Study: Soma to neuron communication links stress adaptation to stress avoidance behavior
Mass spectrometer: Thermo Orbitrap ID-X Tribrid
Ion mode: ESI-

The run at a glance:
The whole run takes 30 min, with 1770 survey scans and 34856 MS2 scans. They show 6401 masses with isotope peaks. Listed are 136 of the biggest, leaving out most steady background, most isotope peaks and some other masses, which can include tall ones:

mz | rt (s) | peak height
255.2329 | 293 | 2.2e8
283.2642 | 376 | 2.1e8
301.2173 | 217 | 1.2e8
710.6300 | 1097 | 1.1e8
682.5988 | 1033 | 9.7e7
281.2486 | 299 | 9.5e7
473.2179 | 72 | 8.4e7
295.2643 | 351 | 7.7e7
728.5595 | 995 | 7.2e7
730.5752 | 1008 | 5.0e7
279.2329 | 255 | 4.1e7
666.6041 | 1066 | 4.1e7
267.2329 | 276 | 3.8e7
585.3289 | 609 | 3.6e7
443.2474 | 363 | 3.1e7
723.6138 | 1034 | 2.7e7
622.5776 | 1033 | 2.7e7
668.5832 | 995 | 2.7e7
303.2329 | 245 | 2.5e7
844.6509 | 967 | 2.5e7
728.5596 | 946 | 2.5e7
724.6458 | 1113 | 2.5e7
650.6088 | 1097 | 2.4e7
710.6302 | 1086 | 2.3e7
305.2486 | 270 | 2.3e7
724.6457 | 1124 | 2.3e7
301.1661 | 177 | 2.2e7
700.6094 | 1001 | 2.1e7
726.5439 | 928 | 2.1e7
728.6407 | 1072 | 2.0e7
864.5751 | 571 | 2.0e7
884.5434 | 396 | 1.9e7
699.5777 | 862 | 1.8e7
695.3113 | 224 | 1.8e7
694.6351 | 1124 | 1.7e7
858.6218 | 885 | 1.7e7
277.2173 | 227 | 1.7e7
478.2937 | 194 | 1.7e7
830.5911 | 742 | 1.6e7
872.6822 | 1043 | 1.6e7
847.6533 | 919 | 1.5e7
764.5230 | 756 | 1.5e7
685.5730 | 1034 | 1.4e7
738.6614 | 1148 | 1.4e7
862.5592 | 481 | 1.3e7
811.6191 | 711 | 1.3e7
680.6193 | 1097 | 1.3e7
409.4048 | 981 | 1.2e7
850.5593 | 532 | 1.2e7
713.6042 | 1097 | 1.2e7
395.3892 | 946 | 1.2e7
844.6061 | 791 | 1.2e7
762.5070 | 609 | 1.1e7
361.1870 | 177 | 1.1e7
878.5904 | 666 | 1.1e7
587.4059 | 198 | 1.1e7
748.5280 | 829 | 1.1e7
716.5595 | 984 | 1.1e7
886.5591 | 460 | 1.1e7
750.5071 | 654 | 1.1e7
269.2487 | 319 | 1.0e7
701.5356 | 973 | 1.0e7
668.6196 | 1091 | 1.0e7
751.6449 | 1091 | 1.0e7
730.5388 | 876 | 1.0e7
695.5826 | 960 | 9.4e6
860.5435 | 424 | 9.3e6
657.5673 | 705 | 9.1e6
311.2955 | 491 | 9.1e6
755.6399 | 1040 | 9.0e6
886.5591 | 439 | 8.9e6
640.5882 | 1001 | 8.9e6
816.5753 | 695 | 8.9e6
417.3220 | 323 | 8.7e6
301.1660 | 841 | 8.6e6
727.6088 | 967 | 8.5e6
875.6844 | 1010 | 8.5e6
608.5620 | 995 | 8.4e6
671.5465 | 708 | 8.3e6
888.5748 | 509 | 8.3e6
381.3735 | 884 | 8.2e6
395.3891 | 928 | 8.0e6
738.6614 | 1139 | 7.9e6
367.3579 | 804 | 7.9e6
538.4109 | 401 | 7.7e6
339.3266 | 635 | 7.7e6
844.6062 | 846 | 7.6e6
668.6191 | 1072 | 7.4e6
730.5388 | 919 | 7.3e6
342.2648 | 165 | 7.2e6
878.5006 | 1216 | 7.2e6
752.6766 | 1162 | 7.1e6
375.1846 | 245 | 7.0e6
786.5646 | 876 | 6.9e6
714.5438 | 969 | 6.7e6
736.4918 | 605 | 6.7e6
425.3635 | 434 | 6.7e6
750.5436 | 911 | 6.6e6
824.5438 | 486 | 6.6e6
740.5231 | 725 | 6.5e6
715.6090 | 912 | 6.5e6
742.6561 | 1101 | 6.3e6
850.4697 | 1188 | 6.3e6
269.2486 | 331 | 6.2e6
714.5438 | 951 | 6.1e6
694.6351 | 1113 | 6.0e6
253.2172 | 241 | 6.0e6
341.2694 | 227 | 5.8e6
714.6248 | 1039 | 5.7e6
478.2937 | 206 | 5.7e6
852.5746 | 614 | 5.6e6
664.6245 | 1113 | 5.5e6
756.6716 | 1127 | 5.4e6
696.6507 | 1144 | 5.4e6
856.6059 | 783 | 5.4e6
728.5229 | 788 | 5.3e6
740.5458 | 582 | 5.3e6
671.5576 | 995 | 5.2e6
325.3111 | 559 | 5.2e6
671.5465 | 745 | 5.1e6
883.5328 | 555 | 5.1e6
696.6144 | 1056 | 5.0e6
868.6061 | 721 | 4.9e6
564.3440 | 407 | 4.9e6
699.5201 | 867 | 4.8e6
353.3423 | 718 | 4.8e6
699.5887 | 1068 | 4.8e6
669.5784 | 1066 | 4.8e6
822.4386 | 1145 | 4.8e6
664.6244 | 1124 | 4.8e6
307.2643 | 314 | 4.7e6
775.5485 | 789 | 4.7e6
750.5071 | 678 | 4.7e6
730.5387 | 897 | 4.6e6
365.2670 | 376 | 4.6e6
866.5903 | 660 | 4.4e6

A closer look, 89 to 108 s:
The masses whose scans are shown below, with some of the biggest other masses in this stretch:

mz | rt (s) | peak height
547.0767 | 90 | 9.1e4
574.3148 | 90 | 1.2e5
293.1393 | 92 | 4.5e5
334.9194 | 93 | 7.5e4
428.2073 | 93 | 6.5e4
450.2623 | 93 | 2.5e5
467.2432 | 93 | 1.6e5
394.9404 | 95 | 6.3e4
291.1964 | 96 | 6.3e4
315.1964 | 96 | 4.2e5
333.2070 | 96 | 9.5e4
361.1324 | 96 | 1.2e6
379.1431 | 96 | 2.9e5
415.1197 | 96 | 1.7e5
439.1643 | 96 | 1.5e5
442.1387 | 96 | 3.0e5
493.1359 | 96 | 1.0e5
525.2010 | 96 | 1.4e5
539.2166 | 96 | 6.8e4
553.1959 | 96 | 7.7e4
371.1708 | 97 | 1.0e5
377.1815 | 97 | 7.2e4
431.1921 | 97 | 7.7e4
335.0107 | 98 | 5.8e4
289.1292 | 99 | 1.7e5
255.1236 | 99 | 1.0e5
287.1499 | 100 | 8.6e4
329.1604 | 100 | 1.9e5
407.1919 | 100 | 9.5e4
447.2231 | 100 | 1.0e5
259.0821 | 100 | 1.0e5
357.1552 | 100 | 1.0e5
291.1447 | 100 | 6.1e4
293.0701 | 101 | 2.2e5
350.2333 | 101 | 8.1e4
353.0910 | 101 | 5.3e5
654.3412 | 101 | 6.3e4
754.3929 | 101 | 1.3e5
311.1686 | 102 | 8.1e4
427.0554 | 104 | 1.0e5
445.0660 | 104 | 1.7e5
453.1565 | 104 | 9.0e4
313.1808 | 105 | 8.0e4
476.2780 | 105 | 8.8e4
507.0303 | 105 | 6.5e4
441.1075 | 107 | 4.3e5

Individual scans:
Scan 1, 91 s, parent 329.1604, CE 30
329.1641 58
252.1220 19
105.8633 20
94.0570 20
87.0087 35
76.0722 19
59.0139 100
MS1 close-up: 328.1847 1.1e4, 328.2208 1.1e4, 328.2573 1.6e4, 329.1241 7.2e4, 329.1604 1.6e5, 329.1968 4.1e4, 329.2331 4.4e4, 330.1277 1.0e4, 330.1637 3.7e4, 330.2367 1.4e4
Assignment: Candidate ion formulas, none certain: C16H25O7-, score 0.66. Assuming C16H25O7-: assigned ions: 87.0087 C3H3O3-, 59.0139 C2H3O2-.

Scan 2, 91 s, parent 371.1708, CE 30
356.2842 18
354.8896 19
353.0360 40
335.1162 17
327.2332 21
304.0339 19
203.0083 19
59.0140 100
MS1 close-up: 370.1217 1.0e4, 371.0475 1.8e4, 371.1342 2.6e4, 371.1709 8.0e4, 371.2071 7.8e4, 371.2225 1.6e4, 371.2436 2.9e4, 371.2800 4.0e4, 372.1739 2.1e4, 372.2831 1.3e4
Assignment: Ion formula probably C18H27O8-. This scan alone may not settle the call. Some main peaks are unassigned, so the spectrum may be mixed. The spectrum may be mixed.

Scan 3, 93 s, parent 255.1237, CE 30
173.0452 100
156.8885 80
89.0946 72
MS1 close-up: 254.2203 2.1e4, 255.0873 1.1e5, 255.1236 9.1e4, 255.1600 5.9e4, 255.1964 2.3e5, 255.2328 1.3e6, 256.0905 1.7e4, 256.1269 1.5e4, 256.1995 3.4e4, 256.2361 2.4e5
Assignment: Composition C13H19O5-; not identified further. This scan alone may not settle the call. The spectrum may be mixed.

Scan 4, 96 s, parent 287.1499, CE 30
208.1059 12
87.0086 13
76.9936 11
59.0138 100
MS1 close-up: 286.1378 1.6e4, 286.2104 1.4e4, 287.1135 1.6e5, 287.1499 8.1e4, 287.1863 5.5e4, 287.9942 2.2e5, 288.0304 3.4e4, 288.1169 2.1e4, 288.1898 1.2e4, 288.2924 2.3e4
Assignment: Ion formula probably C14H23O6-. The spectrum may be mixed.
Annotated peaks: 87.0086 = C3H3O3-; 59.0138 = C2H3O2-

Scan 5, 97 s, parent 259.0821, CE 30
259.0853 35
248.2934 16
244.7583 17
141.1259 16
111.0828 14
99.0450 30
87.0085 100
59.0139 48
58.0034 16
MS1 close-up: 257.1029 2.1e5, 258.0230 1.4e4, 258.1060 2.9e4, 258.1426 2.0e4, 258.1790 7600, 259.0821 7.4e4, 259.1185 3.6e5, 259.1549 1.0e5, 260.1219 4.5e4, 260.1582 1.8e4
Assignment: Composition C11H15O7-; not identified further.
Annotated peaks: 259.0853 = C11H15O7- precursor; 99.0450 = C5H7O2- (C6H8O5 lost); 87.0085 = C3H3O3- (C8H12O4 lost); 59.0139 = C2H3O2-

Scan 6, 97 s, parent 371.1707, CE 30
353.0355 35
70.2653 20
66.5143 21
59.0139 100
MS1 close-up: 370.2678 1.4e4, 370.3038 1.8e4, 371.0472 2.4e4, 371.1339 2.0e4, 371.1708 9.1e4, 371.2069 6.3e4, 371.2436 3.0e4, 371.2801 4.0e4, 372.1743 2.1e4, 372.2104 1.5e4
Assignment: Ion formula probably C18H27O8-. The spectrum may be mixed.
Annotated peaks: 59.0139 = C2H3O2-

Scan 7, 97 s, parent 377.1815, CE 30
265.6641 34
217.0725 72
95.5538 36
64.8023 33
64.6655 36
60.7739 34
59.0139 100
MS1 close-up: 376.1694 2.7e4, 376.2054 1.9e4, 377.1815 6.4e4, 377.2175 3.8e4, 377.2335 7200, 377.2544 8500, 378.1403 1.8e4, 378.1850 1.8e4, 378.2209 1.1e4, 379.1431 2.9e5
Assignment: Ion formula probably C17H29O9-. This scan alone may not settle the call. Some main peaks are unassigned, so the spectrum may be mixed.

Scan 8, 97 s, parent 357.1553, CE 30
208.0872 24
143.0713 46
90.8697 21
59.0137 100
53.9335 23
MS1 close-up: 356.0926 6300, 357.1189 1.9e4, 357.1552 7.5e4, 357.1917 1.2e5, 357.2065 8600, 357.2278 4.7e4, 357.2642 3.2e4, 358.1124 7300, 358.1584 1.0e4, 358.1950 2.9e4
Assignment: Composition C17H25O8-; not identified further. This scan alone may not settle the call. The spectrum may be mixed.
Annotated peaks: 143.0713 = C7H11O3-; 59.0137 = C2H3O2-

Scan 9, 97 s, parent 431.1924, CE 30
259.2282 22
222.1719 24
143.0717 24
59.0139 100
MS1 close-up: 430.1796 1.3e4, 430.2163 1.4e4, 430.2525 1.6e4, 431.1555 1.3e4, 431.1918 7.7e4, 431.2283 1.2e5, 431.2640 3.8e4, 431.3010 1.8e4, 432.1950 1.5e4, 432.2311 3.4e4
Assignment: Ion formula probably C20H31O10-. This scan alone may not settle the call. The spectrum may be mixed.
Annotated peaks: 143.0717 = C7H11O3-; 59.0139 = C2H3O2-

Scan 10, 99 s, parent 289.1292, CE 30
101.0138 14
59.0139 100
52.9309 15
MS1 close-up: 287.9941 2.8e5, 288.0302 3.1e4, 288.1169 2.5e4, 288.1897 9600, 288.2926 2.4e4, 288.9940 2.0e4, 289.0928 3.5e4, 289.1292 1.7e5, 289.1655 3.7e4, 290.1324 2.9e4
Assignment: Ion formula probably C13H21O7-.
Annotated peaks: 59.0139 = C2H3O2-

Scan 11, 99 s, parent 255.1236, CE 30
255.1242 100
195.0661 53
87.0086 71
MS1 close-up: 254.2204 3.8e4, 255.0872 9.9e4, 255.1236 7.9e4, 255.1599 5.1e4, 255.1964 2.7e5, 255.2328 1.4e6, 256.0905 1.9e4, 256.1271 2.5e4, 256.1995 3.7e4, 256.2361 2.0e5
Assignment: Composition C13H19O5-; not identified further. This scan alone may not settle the call. The spectrum may be mixed.
Annotated peaks: 255.1242 = C13H19O5- precursor; 195.0661 = C10H11O4- (C3H8O lost); 87.0086 = C3H3O3- (C10H16O2 lost)
Candidates for C13H20O5 [M-H]-, with the chance of each: 7% Tricladic acid A, C=C(C(=O)O)C(=CCCCCCC(C)O)C(=O)O; 5% Tricladic acid B, C=C(C(=O)O)C(=CCCCCC(O)CC)C(=O)O; 3% Tricladic acid C, C=C(C(=O)O)C(=CCCCCCCCO)C(=O)O; 85% other

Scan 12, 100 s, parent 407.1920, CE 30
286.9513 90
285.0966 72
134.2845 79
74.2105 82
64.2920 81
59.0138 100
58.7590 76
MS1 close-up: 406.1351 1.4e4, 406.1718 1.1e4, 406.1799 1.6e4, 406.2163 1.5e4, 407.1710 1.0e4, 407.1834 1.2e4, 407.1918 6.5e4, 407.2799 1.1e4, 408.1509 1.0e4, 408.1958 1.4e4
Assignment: Ion formula probably C18H31O10-. This scan alone may not settle the call. Some main peaks are unassigned, so the spectrum may be mixed.

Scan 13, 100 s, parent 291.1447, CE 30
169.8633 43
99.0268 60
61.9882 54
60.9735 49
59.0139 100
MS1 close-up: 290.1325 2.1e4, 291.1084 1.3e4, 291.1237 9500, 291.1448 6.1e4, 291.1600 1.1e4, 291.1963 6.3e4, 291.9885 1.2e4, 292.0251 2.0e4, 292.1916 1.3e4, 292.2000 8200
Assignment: Ion formula probably C13H23O7-. This scan alone may not settle the call. Some main peaks are unassigned, so the spectrum may be mixed. The spectrum may be mixed.

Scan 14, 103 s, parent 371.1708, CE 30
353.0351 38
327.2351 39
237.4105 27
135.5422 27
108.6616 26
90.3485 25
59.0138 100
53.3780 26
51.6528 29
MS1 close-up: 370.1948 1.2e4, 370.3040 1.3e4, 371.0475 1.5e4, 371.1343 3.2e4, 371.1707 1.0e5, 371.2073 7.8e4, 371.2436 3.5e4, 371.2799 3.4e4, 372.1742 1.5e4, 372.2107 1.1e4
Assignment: Ion formula probably C18H27O8-. Some main peaks are unassigned, so the spectrum may be mixed. The spectrum may be mixed.

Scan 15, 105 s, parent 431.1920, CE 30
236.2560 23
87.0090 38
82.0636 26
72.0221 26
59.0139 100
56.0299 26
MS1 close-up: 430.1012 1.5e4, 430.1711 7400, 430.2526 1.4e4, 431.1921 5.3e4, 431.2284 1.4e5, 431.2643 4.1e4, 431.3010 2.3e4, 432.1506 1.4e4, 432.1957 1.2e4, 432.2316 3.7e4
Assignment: Ion formula probably C20H31O10-. The spectrum may be mixed.
Annotated peaks: 87.0090 = C3H3O3-; 59.0139 = C2H3O2-

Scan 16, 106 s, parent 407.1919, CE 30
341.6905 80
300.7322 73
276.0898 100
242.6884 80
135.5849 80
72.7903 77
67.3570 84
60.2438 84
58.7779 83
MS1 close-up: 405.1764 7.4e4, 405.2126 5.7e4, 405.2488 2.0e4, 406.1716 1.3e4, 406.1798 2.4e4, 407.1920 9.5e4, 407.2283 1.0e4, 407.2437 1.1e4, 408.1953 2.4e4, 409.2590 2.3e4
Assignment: Ion formula probably C18H31O10-. This scan alone may not settle the call. Some main peaks are unassigned, so the spectrum may be mixed.

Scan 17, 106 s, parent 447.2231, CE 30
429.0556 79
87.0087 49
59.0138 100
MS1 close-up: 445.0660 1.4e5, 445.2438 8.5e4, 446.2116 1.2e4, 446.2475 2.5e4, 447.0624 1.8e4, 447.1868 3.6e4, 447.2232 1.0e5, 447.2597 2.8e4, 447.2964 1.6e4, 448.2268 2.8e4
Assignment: Ion formula probably C21H35O10-.
Annotated peaks: 87.0087 = C3H3O3-; 59.0138 = C2H3O2-

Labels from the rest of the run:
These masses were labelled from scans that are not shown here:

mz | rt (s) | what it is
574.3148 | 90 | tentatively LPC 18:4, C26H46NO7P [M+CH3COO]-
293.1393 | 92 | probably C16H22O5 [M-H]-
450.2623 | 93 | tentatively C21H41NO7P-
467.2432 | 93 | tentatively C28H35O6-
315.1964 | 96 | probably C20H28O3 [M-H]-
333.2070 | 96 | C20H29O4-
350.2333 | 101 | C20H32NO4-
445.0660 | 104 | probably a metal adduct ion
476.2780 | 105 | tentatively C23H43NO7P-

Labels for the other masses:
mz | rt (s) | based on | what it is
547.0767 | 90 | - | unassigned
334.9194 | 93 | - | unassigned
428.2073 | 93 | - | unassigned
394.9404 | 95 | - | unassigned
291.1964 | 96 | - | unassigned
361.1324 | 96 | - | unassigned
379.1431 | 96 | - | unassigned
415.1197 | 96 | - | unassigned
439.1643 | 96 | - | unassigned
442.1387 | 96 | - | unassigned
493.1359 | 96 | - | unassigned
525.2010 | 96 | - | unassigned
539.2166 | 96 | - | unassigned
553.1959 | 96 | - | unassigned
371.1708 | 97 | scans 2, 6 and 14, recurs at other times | tentatively C18H27O8- (the spectrum may be mixed) (perhaps background, or a peak's tail)
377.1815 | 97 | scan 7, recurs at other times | tentatively C17H29O9- (the spectrum may be mixed) (perhaps background, or a peak's tail)
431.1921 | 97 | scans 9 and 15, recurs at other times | tentatively C20H31O10- (the spectrum may be mixed) (perhaps background, or a peak's tail)
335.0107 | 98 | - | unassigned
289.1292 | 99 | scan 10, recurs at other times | tentatively C13H21O7- (perhaps background, or a peak's tail)
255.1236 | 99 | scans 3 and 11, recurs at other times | probably C13H19O5- (the spectrum may be mixed) (perhaps background, or a peak's tail)
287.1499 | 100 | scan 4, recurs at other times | tentatively C14H23O6- (the spectrum may be mixed) (perhaps background, or a peak's tail)
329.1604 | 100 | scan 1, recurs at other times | unassigned (perhaps background, or a peak's tail)
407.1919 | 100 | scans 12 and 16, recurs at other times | tentatively C18H31O10- (the spectrum may be mixed) (perhaps background, or a peak's tail)
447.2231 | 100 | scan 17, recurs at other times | tentatively C21H35O10- (perhaps background, or a peak's tail)
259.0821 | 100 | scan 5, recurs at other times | C11H15O7- (perhaps background, or a peak's tail)
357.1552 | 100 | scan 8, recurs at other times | probably C17H25O8- (the spectrum may be mixed) (perhaps background, or a peak's tail)
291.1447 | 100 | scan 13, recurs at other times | tentatively C13H23O7- (the spectrum may be mixed) (perhaps background, or a peak's tail)
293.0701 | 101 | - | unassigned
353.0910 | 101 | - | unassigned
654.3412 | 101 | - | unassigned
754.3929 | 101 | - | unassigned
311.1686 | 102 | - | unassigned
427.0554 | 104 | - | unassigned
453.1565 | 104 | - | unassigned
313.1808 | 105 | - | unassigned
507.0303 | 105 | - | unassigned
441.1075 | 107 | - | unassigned